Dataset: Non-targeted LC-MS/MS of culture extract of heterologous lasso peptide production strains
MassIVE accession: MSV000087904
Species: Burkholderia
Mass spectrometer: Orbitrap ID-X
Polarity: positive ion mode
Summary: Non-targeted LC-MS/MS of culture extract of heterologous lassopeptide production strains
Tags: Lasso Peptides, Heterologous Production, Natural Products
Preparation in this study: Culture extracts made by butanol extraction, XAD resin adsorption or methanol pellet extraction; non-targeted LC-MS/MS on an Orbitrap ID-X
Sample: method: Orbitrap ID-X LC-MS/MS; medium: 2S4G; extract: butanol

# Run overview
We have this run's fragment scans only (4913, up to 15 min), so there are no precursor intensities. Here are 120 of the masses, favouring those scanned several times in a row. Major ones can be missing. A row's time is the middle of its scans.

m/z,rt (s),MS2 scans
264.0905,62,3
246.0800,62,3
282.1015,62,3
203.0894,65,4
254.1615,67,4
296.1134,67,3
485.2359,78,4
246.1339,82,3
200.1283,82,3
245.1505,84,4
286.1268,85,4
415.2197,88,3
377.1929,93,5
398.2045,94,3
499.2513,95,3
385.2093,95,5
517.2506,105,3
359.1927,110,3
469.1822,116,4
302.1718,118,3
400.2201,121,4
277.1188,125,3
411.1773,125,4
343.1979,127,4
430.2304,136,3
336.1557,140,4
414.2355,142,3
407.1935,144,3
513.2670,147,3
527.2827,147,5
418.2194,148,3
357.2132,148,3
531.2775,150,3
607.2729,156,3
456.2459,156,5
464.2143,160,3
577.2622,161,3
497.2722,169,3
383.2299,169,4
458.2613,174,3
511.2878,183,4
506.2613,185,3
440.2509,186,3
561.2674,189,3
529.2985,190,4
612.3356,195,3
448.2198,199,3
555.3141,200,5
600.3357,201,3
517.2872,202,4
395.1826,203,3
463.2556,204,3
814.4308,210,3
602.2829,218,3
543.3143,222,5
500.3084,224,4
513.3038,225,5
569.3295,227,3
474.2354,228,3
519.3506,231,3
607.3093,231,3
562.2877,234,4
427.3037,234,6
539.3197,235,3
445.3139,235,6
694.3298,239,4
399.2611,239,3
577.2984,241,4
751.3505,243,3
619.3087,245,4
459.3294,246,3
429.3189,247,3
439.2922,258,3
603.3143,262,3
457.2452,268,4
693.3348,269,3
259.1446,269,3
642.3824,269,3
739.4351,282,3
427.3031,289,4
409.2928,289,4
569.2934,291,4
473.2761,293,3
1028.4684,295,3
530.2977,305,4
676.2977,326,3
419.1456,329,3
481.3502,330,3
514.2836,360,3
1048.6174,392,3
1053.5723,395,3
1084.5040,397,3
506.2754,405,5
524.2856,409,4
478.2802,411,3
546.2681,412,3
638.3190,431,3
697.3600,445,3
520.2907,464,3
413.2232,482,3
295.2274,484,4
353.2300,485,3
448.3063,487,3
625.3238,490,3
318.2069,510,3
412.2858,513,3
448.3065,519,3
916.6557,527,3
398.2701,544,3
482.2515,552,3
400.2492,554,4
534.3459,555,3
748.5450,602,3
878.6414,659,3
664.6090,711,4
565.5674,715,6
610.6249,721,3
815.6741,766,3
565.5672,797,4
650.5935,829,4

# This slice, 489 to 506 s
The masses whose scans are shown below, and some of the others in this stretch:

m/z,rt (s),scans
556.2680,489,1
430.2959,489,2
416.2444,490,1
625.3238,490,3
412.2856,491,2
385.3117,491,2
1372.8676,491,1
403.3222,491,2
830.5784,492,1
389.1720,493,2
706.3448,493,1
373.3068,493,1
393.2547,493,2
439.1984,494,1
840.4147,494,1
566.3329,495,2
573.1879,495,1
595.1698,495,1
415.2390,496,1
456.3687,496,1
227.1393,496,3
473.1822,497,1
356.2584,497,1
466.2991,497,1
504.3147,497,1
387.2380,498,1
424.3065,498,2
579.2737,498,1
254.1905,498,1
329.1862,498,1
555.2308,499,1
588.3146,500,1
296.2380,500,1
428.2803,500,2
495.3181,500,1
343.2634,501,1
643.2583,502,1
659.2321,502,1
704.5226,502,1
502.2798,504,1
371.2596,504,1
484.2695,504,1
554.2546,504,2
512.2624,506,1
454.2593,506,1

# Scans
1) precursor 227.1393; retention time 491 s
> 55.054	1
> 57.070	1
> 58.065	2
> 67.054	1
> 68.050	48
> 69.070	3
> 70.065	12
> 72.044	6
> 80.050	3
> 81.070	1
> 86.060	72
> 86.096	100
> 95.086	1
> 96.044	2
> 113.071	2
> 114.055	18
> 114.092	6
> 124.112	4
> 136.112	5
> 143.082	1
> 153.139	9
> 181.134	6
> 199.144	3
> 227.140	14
Level 3: C11H18N2O3 | [M+H]+ | cyclo(L-Leu-L-4-Hyp) or isomer | C1(O)CC2C(=O)NC(CC(C)C)C(=O)N2C1. Belongs to Organic acids and derivatives > Carboxylic acids and derivatives.
Assigned peaks: m/z 227.140 C11H19N2O3+ (precursor); m/z 199.144 C10H19N2O2+; m/z 181.134 C10H17N2O+; m/z 153.139 C9H17N2+; m/z 143.082 C6H11N2O2+; m/z 136.112 C9H14N+; m/z 124.112 C8H14N+; m/z 114.092 C6H12NO+; m/z 114.055 C5H8NO2+; m/z 96.044 C5H6NO+; m/z 86.096 C5H12N+; m/z 86.060 C4H8NO+; m/z 81.070 C6H9+; m/z 80.050 C5H6N+; m/z 72.044 C3H6NO+; m/z 70.065 C4H8N+; m/z 69.070 C5H9+; m/z 68.050 C4H6N+; m/z 67.054 C5H7+; m/z 58.065 C3H8N+

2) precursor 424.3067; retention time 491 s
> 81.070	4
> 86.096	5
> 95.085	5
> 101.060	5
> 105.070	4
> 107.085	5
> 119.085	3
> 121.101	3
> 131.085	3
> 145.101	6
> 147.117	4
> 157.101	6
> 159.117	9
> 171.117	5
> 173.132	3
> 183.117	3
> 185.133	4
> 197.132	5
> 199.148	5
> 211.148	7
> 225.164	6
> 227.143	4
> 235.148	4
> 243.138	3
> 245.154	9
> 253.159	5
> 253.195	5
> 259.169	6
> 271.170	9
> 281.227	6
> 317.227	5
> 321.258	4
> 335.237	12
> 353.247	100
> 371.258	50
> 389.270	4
Composition C24H42NO5+; not identified further. Confidence 1.00. Likely class: Steroids and steroid derivatives.
Assigned peaks: m/z 371.258 C24H35O3+; m/z 353.247 C24H33O2+; m/z 335.237 C24H31O+; m/z 281.227 C21H29+; m/z 227.143 C16H19O+; m/z 225.164 C17H21+; m/z 211.148 C16H19+; m/z 199.148 C15H19+; m/z 197.132 C15H17+; m/z 185.133 C14H17+; m/z 171.117 C13H15+; m/z 159.117 C12H15+; m/z 157.101 C12H13+; m/z 147.117 C11H15+; m/z 145.101 C11H13+; m/z 107.085 C8H11+; m/z 105.070 C8H9+; m/z 101.060 C5H9O2+; m/z 95.085 C7H11+

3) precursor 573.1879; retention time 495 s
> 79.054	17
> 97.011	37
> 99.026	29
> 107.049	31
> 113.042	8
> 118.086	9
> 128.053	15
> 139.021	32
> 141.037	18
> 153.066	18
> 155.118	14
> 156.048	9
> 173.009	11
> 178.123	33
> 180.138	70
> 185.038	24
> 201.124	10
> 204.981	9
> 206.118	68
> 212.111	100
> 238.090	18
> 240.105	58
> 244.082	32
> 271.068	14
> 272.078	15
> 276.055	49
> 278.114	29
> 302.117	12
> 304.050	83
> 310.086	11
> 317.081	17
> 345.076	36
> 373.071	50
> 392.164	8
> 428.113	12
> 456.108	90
Likely CC=C1NC(=O)C2CSSSCCC=CC(CC(=O)NC(C(C)C)C(=O)N2)OC(=O)C(C(C)C)NC1=O or a close isomer (C24H36N4O6S3, [M+H]+). Confidence 0.71. Likely class: Peptidomimetics.
Assigned peaks: m/z 456.108 C19H26N3O4S3+; m/z 428.113 C18H26N3O3S3+; m/z 392.164 C19H26N3O4S+; m/z 373.071 C15H21N2O3S3+; m/z 278.114 C13H16N3O4+; m/z 272.078 C12H18NO2S2+; m/z 240.105 C12H18NO2S+; m/z 238.090 C12H16NO2S+; m/z 212.111 C11H18NOS+; m/z 206.118 C12H16NO2+; m/z 204.981 C6H5O6S+; m/z 201.124 C9H17N2O3+; m/z 180.138 C11H18NO+; m/z 178.123 C11H16NO+; m/z 156.048 C7H10NOS+; m/z 155.118 C8H15N2O+; m/z 153.066 C7H9N2O2+; m/z 141.037 C7H9OS+; m/z 139.021 C7H7OS+; m/z 128.053 C6H10NS+; m/z 118.086 C5H12NO2+; m/z 113.042 C6H9S+; m/z 107.049 C7H7O+; m/z 99.026 C5H7S+; m/z 97.011 C5H5S+; m/z 79.054 C6H7+

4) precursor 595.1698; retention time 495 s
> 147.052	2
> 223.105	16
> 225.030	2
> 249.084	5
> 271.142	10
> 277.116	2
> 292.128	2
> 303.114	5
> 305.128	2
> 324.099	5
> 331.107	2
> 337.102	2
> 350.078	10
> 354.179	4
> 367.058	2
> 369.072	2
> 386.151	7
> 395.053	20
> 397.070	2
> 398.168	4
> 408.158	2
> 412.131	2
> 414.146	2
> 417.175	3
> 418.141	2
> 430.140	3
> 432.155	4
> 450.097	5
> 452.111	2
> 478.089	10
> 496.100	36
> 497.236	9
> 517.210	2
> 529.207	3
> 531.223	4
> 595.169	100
Appears at about the same time as scan 3, and together they fit one molecule, C24H36N4O6S3, as [M+H]+ there and [M+Na]+ here. Tentatively CC=C1NC(=O)C2CSSSCCC=CC(CC(=O)NC(C(C)C)C(=O)N2)OC(=O)C(C(C)C)NC1=O or a related isomer (C24H36N4O6S3, [M+Na]+). Another ion of the same compound would help confirm this. Confidence 0.65.
Assigned peaks: m/z 595.169 C24H36N4NaO6S3+ (precursor); m/z 531.223 C24H36N4NaO6S+; m/z 529.207 C24H34N4NaO6S+; m/z 517.210 C23H34N4NaO6S+; m/z 496.100 C19H27N3NaO5S3+; m/z 478.089 C19H25N3NaO4S3+; m/z 452.111 C18H27N3NaO3S3+; m/z 414.146 C19H25N3NaO4S+; m/z 395.053 C15H20N2NaO3S3+; m/z 386.151 C18H25N3NaO3S+; m/z 369.072 C11H21N4O4S3+; m/z 271.142 C14H20N2NaO2+

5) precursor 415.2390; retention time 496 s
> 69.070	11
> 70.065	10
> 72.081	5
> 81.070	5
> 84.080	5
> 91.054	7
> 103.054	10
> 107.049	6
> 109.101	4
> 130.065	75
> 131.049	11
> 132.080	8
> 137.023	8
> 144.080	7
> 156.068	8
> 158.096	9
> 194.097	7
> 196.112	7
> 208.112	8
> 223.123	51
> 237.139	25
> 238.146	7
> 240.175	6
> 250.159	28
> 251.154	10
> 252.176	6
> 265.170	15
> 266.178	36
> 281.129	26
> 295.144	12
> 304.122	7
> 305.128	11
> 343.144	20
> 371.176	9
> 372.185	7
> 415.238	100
Low-mass fragments fit 158.096 C11H12N+, 144.080 C10H10N+, 132.080 C9H10N+, 130.065 C9H8N+, 109.101 C8H13+, 107.049 C7H7O+, 103.054 C8H7+, 91.054 C7H7+, 84.080 C5H10N+, 81.070 C6H9+, 72.081 C4H10N+, 70.065 C4H8N+, 69.070 C5H9+. Commonly read as 130.065 (indole methylene), though other structures fit. Formula candidates: C27H31N2O2+ 0.36. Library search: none.

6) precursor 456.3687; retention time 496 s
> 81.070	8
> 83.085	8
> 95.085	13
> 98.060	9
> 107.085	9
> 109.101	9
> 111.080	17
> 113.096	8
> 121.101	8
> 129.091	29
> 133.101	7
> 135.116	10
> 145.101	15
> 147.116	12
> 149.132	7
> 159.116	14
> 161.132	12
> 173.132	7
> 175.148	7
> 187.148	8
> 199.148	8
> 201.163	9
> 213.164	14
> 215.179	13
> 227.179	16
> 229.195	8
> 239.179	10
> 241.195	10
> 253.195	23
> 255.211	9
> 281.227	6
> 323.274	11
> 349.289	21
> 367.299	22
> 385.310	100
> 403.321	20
Tentatively CC(O)C(O)CCC(C)C1CCC2C3C(O)CC4CC(O)CCC4(C)C3CC(O)C12C or a related isomer (C26H46O5, [M+NH4]+). Confidence 0.51. Likely class: Steroids and steroid derivatives.
Assigned peaks: m/z 403.321 C26H43O3+; m/z 385.310 C26H41O2+; m/z 367.299 C26H39O+; m/z 323.274 C24H35+; m/z 241.195 C18H25+; m/z 239.179 C18H23+; m/z 229.195 C17H25+; m/z 227.179 C17H23+; m/z 215.179 C16H23+; m/z 213.164 C16H21+; m/z 201.163 C15H21+; m/z 199.148 C15H19+; m/z 187.148 C14H19+; m/z 175.148 C13H19+; m/z 173.132 C13H17+; m/z 161.132 C12H17+; m/z 159.116 C12H15+; m/z 149.132 C11H17+; m/z 147.116 C11H15+; m/z 145.101 C11H13+; m/z 135.116 C10H15+; m/z 133.101 C10H13+; m/z 129.091 C7H13O2+; m/z 121.101 C9H13+; m/z 113.096 C7H13O+; m/z 111.080 C7H11O+; m/z 109.101 C8H13+; m/z 107.085 C8H11+; m/z 95.085 C7H11+; m/z 83.085 C6H11+; m/z 81.070 C6H9+
Ranked candidates for C26H46O5 [M+NH4]+: CC(O)C(O)CCC(C)C1CCC2C3C(O)CC4CC(O)CCC4(C)C3CC(O)C12C, p=0.13; CC(CCC(O)CCO)C1CCC2C3C(O)CC4CC(O)CCC4(C)C3CC(O)C12C, p=0.06; other, p=0.81

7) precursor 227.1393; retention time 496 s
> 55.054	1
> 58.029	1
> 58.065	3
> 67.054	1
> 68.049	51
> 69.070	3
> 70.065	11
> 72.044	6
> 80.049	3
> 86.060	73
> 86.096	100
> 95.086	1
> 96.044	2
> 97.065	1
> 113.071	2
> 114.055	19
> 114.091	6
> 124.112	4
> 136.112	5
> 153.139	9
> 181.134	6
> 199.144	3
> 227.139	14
Level 3: C11H18N2O3 | [M+H]+ | cyclo(L-Leu-L-4-Hyp) or isomer | CC(C)CC1NC(=O)C2CC(O)CN2C1=O. Class: Organic acids and derivatives / Carboxylic acids and derivatives.
Assigned peaks: m/z 227.139 C11H19N2O3+ (precursor); m/z 199.144 C10H19N2O2+; m/z 181.134 C10H17N2O+; m/z 153.139 C9H17N2+; m/z 136.112 C9H14N+; m/z 124.112 C8H14N+; m/z 114.091 C6H12NO+; m/z 114.055 C5H8NO2+; m/z 96.044 C5H6NO+; m/z 86.096 C5H12N+; m/z 86.060 C4H8NO+; m/z 80.049 C5H6N+; m/z 72.044 C3H6NO+; m/z 70.065 C4H8N+; m/z 69.070 C5H9+; m/z 68.049 C4H6N+; m/z 67.054 C5H7+; m/z 58.065 C3H8N+

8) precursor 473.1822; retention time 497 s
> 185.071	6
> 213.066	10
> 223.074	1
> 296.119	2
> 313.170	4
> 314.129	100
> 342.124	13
Likely formula C26H24N4O5 ([M+H]+, ion C26H25N4O5+). Confidence 0.95. Likely class: Carboxylic acids and derivatives.
Assigned peaks: m/z 342.124 C21H16N3O2+; m/z 314.129 C20H16N3O+; m/z 313.170 C22H21N2+; m/z 213.066 C12H9N2O2+; m/z 185.071 C11H9N2O+
Ranked candidates for C26H24N4O5 [M+H]+: O=C(NC(Cc1ccccc1)C(=O)N1CC(O)CC1C(=O)O)c1cc2c(cn1)[nH]c1ccccc12 (in silico), p=0.11; other, p=0.89

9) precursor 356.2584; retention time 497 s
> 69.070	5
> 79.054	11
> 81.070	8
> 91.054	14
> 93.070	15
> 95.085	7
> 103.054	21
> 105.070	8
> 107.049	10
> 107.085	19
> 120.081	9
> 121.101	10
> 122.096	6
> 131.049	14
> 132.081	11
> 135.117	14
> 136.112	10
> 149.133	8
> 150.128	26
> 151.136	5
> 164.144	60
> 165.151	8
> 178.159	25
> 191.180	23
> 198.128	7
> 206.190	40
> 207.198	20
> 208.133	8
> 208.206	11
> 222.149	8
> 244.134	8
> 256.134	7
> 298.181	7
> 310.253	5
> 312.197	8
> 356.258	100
Composition C23H34NO2+; not identified further. Confidence 0.99.
Assigned peaks: m/z 356.258 C23H34NO2+ (precursor); m/z 312.197 C20H26NO2+; m/z 310.253 C22H32N+; m/z 298.181 C19H24NO2+; m/z 256.134 C16H18NO2+; m/z 244.134 C15H18NO2+; m/z 222.149 C13H20NO2+; m/z 208.206 C14H26N+; m/z 208.133 C12H18NO2+; m/z 206.190 C14H24N+; m/z 198.128 C14H16N+; m/z 191.180 C14H23+; m/z 178.159 C12H20N+; m/z 164.144 C11H18N+; m/z 150.128 C10H16N+; m/z 149.133 C11H17+; m/z 136.112 C9H14N+; m/z 135.117 C10H15+; m/z 132.081 C9H10N+; m/z 131.049 C9H7O+; m/z 122.096 C8H12N+; m/z 121.101 C9H13+; m/z 120.081 C8H10N+; m/z 107.085 C8H11+; m/z 107.049 C7H7O+; m/z 105.070 C8H9+; m/z 103.054 C8H7+; m/z 95.085 C7H11+; m/z 93.070 C7H9+; m/z 91.054 C7H7+; m/z 81.070 C6H9+; m/z 79.054 C6H7+; m/z 69.070 C5H9+

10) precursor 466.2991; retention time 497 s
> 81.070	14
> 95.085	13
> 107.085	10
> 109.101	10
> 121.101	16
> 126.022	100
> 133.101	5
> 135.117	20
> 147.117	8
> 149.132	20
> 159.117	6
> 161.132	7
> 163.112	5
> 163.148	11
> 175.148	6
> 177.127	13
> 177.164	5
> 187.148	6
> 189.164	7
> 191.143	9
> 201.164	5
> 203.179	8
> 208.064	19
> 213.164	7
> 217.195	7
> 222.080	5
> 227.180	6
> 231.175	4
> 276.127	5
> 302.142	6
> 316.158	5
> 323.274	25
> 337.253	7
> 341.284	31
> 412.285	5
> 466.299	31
C26H45NO5S, seen as [M+H-H2O]+. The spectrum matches Taurolithocholic acid, CC(CCC(=O)NCCS(=O)(=O)O)C1CCC2C3CCC4CC(O)CCC4(C)C3CCC12C (MSI level 2). Belongs to Steroids and steroid derivatives.
Assigned peaks: m/z 466.299 C26H44NO4S+ (precursor); m/z 341.284 C24H37O+; m/z 323.274 C24H35+; m/z 316.158 C15H26NO4S+; m/z 302.142 C14H24NO4S+; m/z 276.127 C12H22NO4S+; m/z 231.175 C16H23O+; m/z 227.180 C17H23+; m/z 222.080 C8H16NO4S+; m/z 217.195 C16H25+; m/z 213.164 C16H21+; m/z 208.064 C7H14NO4S+ (piece *C(C)CCC(=O)NCCS(=O)(=O)O); m/z 203.179 C15H23+; m/z 201.164 C15H21+; m/z 191.143 C13H19O+; m/z 189.164 C14H21+; m/z 187.148 C14H19+; m/z 177.164 C13H21+; m/z 177.127 C12H17O+; m/z 175.148 C13H19+; m/z 163.148 C12H19+; m/z 163.112 C11H15O+; m/z 161.132 C12H17+; m/z 159.117 C12H15+; m/z 149.132 C11H17+; m/z 147.117 C11H15+; m/z 135.117 C10H15+; m/z 133.101 C10H13+; m/z 126.022 C2H8NO3S+; m/z 121.101 C9H13+; m/z 109.101 C8H13+; m/z 107.085 C8H11+; m/z 95.085 C7H11+; m/z 81.070 C6H9+

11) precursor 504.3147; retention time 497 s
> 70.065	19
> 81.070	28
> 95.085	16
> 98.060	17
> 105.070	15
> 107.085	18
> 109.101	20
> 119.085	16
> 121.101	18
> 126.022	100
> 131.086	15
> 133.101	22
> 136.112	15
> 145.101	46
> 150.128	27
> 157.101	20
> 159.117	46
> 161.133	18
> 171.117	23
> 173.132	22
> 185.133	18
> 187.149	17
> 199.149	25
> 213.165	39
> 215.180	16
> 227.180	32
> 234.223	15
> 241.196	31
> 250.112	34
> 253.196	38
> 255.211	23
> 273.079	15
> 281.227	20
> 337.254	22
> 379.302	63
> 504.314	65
Ion formula probably C29H46NO4S+. Another ion of the same compound would help confirm this. Confidence 0.64.
Assigned peaks: m/z 504.314 C29H46NO4S+ (precursor); m/z 379.302 C24H43OS+; m/z 337.254 C24H33O+; m/z 281.227 C21H29+; m/z 255.211 C19H27+; m/z 253.196 C19H25+; m/z 250.112 C10H20NO4S+; m/z 241.196 C18H25+; m/z 227.180 C17H23+; m/z 215.180 C16H23+; m/z 213.165 C16H21+; m/z 199.149 C15H19+; m/z 187.149 C14H19+; m/z 185.133 C14H17+; m/z 173.132 C13H17+; m/z 171.117 C13H15+; m/z 161.133 C12H17+; m/z 159.117 C12H15+; m/z 157.101 C12H13+; m/z 150.128 C10H16N+; m/z 145.101 C11H13+; m/z 136.112 C9H14N+; m/z 133.101 C10H13+; m/z 131.086 C10H11+; m/z 126.022 C2H8NO3S+; m/z 121.101 C9H13+; m/z 119.085 C9H11+; m/z 109.101 C8H13+; m/z 107.085 C8H11+; m/z 105.070 C8H9+; m/z 98.060 C5H8NO+; m/z 95.085 C7H11+; m/z 81.070 C6H9+; m/z 70.065 C4H8N+

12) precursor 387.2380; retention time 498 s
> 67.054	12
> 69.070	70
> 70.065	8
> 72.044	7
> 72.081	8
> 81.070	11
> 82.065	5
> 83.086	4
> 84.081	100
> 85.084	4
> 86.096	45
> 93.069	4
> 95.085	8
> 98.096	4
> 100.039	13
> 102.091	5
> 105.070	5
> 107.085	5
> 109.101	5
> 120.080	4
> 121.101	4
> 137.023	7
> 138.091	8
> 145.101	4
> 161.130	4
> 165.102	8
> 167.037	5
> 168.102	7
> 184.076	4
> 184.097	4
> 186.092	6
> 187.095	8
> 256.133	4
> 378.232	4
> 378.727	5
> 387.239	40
Low-mass fragments fit 168.102 C9H14NO2+, 165.102 C9H13N2O+, 138.091 C8H12NO+, 107.085 C8H11+, 102.091 C5H12NO+, 100.039 C4H6NO2+, 95.085 C7H11+, 86.096 C5H12N+, 84.081 C5H10N+, 81.070 C6H9+, 72.081 C4H10N+, 72.044 C3H6NO+, 70.065 C4H8N+, 69.070 C5H9+, 67.054 C5H7+. Commonly read as 84.081 (lysine or pipecolate immonium), though other structures fit. No formula scored well. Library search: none.

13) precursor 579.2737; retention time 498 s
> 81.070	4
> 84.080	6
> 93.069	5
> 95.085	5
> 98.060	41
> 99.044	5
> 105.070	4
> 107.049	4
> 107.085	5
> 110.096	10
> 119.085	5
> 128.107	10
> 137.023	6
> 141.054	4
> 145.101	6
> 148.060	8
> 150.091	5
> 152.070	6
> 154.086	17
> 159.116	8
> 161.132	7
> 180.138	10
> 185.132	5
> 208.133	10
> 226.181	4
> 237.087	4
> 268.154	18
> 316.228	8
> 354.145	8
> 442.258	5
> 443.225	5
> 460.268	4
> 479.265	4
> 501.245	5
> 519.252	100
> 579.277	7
Neutral losses: C2H4O2 to 519.252. Low-mass fragments fit 161.132 C12H17+, 159.116 C12H15+, 145.101 C11H13+, 119.085 C9H11+, 110.096 C7H12N+, 107.085 C8H11+, 84.080 C5H10N+. No formula scored well. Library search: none.

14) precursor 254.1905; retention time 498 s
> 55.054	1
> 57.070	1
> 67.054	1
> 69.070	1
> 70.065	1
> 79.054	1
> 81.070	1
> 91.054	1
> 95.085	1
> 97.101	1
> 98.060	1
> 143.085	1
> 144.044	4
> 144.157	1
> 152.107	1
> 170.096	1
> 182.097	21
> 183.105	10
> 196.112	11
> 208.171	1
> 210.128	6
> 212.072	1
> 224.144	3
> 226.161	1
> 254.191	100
Composition C18H24N+; not identified further. Confidence 0.99.
Assigned peaks: m/z 254.191 C18H24N+ (precursor); m/z 224.144 C16H18N+; m/z 210.128 C15H16N+; m/z 196.112 C14H14N+; m/z 183.105 C13H13N+•; m/z 182.097 C13H12N+; m/z 170.096 C12H12N+; m/z 81.070 C6H9+; m/z 69.070 C5H9+; m/z 55.054 C4H7+

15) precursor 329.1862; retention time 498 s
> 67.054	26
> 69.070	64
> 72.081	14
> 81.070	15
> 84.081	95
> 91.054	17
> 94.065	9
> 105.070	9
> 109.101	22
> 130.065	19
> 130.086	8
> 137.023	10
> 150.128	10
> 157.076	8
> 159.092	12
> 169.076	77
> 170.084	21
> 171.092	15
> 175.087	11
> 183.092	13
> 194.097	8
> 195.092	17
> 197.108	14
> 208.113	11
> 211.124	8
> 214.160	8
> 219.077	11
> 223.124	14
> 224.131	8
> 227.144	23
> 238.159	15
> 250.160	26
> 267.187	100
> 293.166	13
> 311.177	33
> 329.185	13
Likely formula C19H24N2O3 ([M+H]+, ion C19H25N2O3+). Confidence 0.76.
Assigned peaks: m/z 329.185 C19H25N2O3+ (precursor); m/z 267.187 C18H23N2+; m/z 250.160 C18H20N+; m/z 238.159 C17H20N+; m/z 227.144 C16H19O+; m/z 223.124 C15H15N2+; m/z 219.077 C11H11N2O3+; m/z 214.160 C15H20N+; m/z 211.124 C14H15N2+; m/z 208.113 C15H14N+; m/z 197.108 C13H13N2+; m/z 195.092 C13H11N2+; m/z 194.097 C14H12N+; m/z 183.092 C12H11N2+; m/z 175.087 C10H11N2O+; m/z 171.092 C11H11N2+; m/z 170.084 C11H10N2+•; m/z 169.076 C11H9N2+; m/z 159.092 C10H11N2+; m/z 157.076 C10H9N2+; m/z 150.128 C10H16N+; m/z 137.023 C7H5O3+; m/z 130.086 C6H12NO2+; m/z 130.065 C9H8N+; m/z 109.101 C8H13+; m/z 105.070 C8H9+; m/z 94.065 C6H8N+; m/z 91.054 C7H7+; m/z 84.081 C5H10N+; m/z 81.070 C6H9+; m/z 72.081 C4H10N+; m/z 69.070 C5H9+; m/z 67.054 C5H7+

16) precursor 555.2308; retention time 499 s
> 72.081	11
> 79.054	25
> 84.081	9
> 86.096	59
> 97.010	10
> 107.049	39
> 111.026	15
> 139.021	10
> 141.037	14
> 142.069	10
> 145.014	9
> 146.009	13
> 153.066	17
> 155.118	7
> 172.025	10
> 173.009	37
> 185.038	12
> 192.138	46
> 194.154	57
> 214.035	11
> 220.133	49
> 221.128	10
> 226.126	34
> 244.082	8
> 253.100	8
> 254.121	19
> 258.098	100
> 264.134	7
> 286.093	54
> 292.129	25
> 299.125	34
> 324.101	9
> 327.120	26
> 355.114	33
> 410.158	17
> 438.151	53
Level 3: related to the [M+H]+ ion of Romidepsin, CCC1=NC(=O)C2CSSCCC=CC(CC(=O)NC(C(C)C)C(=O)N2)OC(=O)C(C(C)C)NC1=O, with +CH2 (+14.0157 Da). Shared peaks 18, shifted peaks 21. That gives C25H38N4O6S2 ([M+H]+). Probably one more CH2 (methylated form or homolog); the site is not known.
Assigned peaks: m/z 438.151 C20H28N3O4S2+; m/z 355.114 C16H23N2O3S2+; m/z 324.101 C14H18N3O4S+; m/z 292.129 C14H18N3O4+; m/z 286.093 C13H20NO2S2+; m/z 254.121 C13H20NO2S+; m/z 226.126 C12H20NOS+; m/z 221.128 C12H17N2O2+; m/z 220.133 C13H18NO2+; m/z 194.154 C12H20NO+; m/z 192.138 C12H18NO+; m/z 155.118 C8H15N2O+; m/z 153.066 C7H9N2O2+; m/z 142.069 C7H12NS+; m/z 141.037 C7H9OS+; m/z 139.021 C7H7OS+; m/z 111.026 C6H7S+; m/z 107.049 C7H7O+; m/z 97.010 C5H5S+; m/z 86.096 C5H12N+; m/z 79.054 C6H7+; m/z 72.081 C4H10N+

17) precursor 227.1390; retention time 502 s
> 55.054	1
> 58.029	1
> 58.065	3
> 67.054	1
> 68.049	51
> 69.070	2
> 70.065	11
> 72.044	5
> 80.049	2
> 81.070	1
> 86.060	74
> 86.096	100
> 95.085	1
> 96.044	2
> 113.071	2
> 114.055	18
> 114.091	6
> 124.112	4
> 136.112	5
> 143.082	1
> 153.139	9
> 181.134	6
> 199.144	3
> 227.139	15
Tentative: cyclo(L-Leu-L-4-Hyp) (C11H18N2O3, [M+H]+), C1C(O)CN2C(=O)C(CC(C)C)NC(=O)C12, or a close isomer. Belongs to Carboxylic acids and derivatives.
Assigned peaks: m/z 227.139 C11H19N2O3+ (precursor); m/z 199.144 C10H19N2O2+; m/z 181.134 C10H17N2O+; m/z 153.139 C9H17N2+; m/z 143.082 C6H11N2O2+; m/z 136.112 C9H14N+; m/z 124.112 C8H14N+; m/z 114.091 C6H12NO+; m/z 114.055 C5H8NO2+; m/z 96.044 C5H6NO+; m/z 86.096 C5H12N+; m/z 86.060 C4H8NO+; m/z 81.070 C6H9+; m/z 80.049 C5H6N+; m/z 72.044 C3H6NO+; m/z 70.065 C4H8N+; m/z 69.070 C5H9+; m/z 68.049 C4H6N+; m/z 67.054 C5H7+; m/z 58.065 C3H8N+

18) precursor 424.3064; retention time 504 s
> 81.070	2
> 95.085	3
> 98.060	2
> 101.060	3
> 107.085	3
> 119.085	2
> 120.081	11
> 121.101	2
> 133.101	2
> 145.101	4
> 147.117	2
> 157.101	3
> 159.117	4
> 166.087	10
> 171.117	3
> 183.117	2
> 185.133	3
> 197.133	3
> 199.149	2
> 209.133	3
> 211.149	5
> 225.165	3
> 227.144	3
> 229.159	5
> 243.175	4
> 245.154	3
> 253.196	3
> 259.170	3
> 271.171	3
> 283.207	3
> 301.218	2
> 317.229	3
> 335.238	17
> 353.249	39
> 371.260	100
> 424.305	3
[M+NH4]+ of C24H38O5; best candidate, uncertain: 3-Dehydrocholic acid, CC(CCC(=O)O)C1CCC2C3C(O)CC4CC(=O)CCC4(C)C3CC(O)C12C.

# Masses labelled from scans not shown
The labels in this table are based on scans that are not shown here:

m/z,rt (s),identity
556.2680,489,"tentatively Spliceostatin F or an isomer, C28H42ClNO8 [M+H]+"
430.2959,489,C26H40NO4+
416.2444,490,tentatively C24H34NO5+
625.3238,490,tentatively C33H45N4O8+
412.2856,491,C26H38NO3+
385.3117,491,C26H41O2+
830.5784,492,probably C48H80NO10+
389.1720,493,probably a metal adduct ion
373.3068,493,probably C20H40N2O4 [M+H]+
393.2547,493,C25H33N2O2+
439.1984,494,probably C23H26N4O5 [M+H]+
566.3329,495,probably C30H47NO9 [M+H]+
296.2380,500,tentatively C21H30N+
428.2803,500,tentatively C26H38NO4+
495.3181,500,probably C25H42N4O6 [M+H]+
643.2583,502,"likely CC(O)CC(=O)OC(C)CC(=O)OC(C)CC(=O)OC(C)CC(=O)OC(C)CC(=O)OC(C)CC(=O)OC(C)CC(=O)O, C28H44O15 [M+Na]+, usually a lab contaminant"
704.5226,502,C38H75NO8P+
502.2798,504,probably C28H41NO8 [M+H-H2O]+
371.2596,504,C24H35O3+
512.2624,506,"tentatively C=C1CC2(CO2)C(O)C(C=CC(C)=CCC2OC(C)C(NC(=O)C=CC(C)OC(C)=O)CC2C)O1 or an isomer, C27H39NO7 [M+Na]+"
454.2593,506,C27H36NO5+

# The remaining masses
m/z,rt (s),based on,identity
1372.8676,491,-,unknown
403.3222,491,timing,probably [M+H-2H2O]+ of the molecule that gives 456.3687 (C26H46O5)
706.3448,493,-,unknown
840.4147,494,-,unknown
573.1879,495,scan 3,"likely CC=C1NC(=O)C2CSSSCCC=CC(CC(=O)NC(C(C)C)C(=O)N2)OC(=O)C(C(C)C)NC1=O or an isomer, C24H36N4O6S3 [M+H]+"
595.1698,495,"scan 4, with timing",probably [M+Na]+ of the molecule that gives 573.1879 (C24H36N4O6S3)
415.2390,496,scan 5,unknown
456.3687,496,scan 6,"tentatively CC(O)C(O)CCC(C)C1CCC2C3C(O)CC4CC(O)CCC4(C)C3CC(O)C12C or an isomer, C26H46O5 [M+NH4]+"
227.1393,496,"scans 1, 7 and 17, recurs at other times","tentatively cyclo(L-Leu-L-4-Hyp) or an isomer, C11H18N2O3 [M+H]+ (perhaps background, or a peak's tail)"
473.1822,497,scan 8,probably C26H24N4O5 [M+H]+
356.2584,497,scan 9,C23H34NO2+
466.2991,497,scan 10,"putatively Taurolithocholic acid, C26H45NO5S [M+H-H2O]+"
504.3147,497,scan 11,tentatively C29H46NO4S+
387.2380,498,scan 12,unknown
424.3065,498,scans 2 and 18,"tentatively 3-Dehydrocholic acid, C24H38O5 [M+NH4]+"
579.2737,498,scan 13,unknown
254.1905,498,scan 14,C18H24N+
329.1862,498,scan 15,probably C19H24N2O3 [M+H]+
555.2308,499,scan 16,probably C25H38N4O6S2 [M+H]+
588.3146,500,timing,probably [M+Na]+ of the molecule that gives 566.3329 (C30H47NO9)
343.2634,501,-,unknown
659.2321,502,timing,"probably [M+K]+ of the molecule that gives 643.2583 (C28H44O15), usually a lab contaminant"
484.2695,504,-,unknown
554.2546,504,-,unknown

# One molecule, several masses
- At 495 s, 2 masses probably come from one molecule, C30H47NO9: 566.3329 [M+H]+ and 588.3146 [M+Na]+.
- At 495 s, 2 masses probably come from one molecule, likely CC=C1NC(=O)C2CSSSCCC=CC(CC(=O)NC(C(C)C)C(=O)N2)OC(=O)C(C(C)C)NC1=O or an isomer (C24H36N4O6S3): 573.1879 [M+H]+ and 595.1698 [M+Na]+.
- At 496 s, 2 masses probably come from one molecule, tentatively CC(O)C(O)CCC(C)C1CCC2C3C(O)CC4CC(O)CCC4(C)C3CC(O)C12C or an isomer (C26H46O5): 456.3687 [M+NH4]+ and 403.3222 [M+H-2H2O]+.
- At 502 s, 2 masses probably come from one molecule, likely CC(O)CC(=O)OC(C)CC(=O)OC(C)CC(=O)OC(C)CC(=O)OC(C)CC(=O)OC(C)CC(=O)OC(C)CC(=O)O (C28H44O15), usually a lab contaminant: 643.2583 [M+Na]+ and 659.2321 [M+K]+.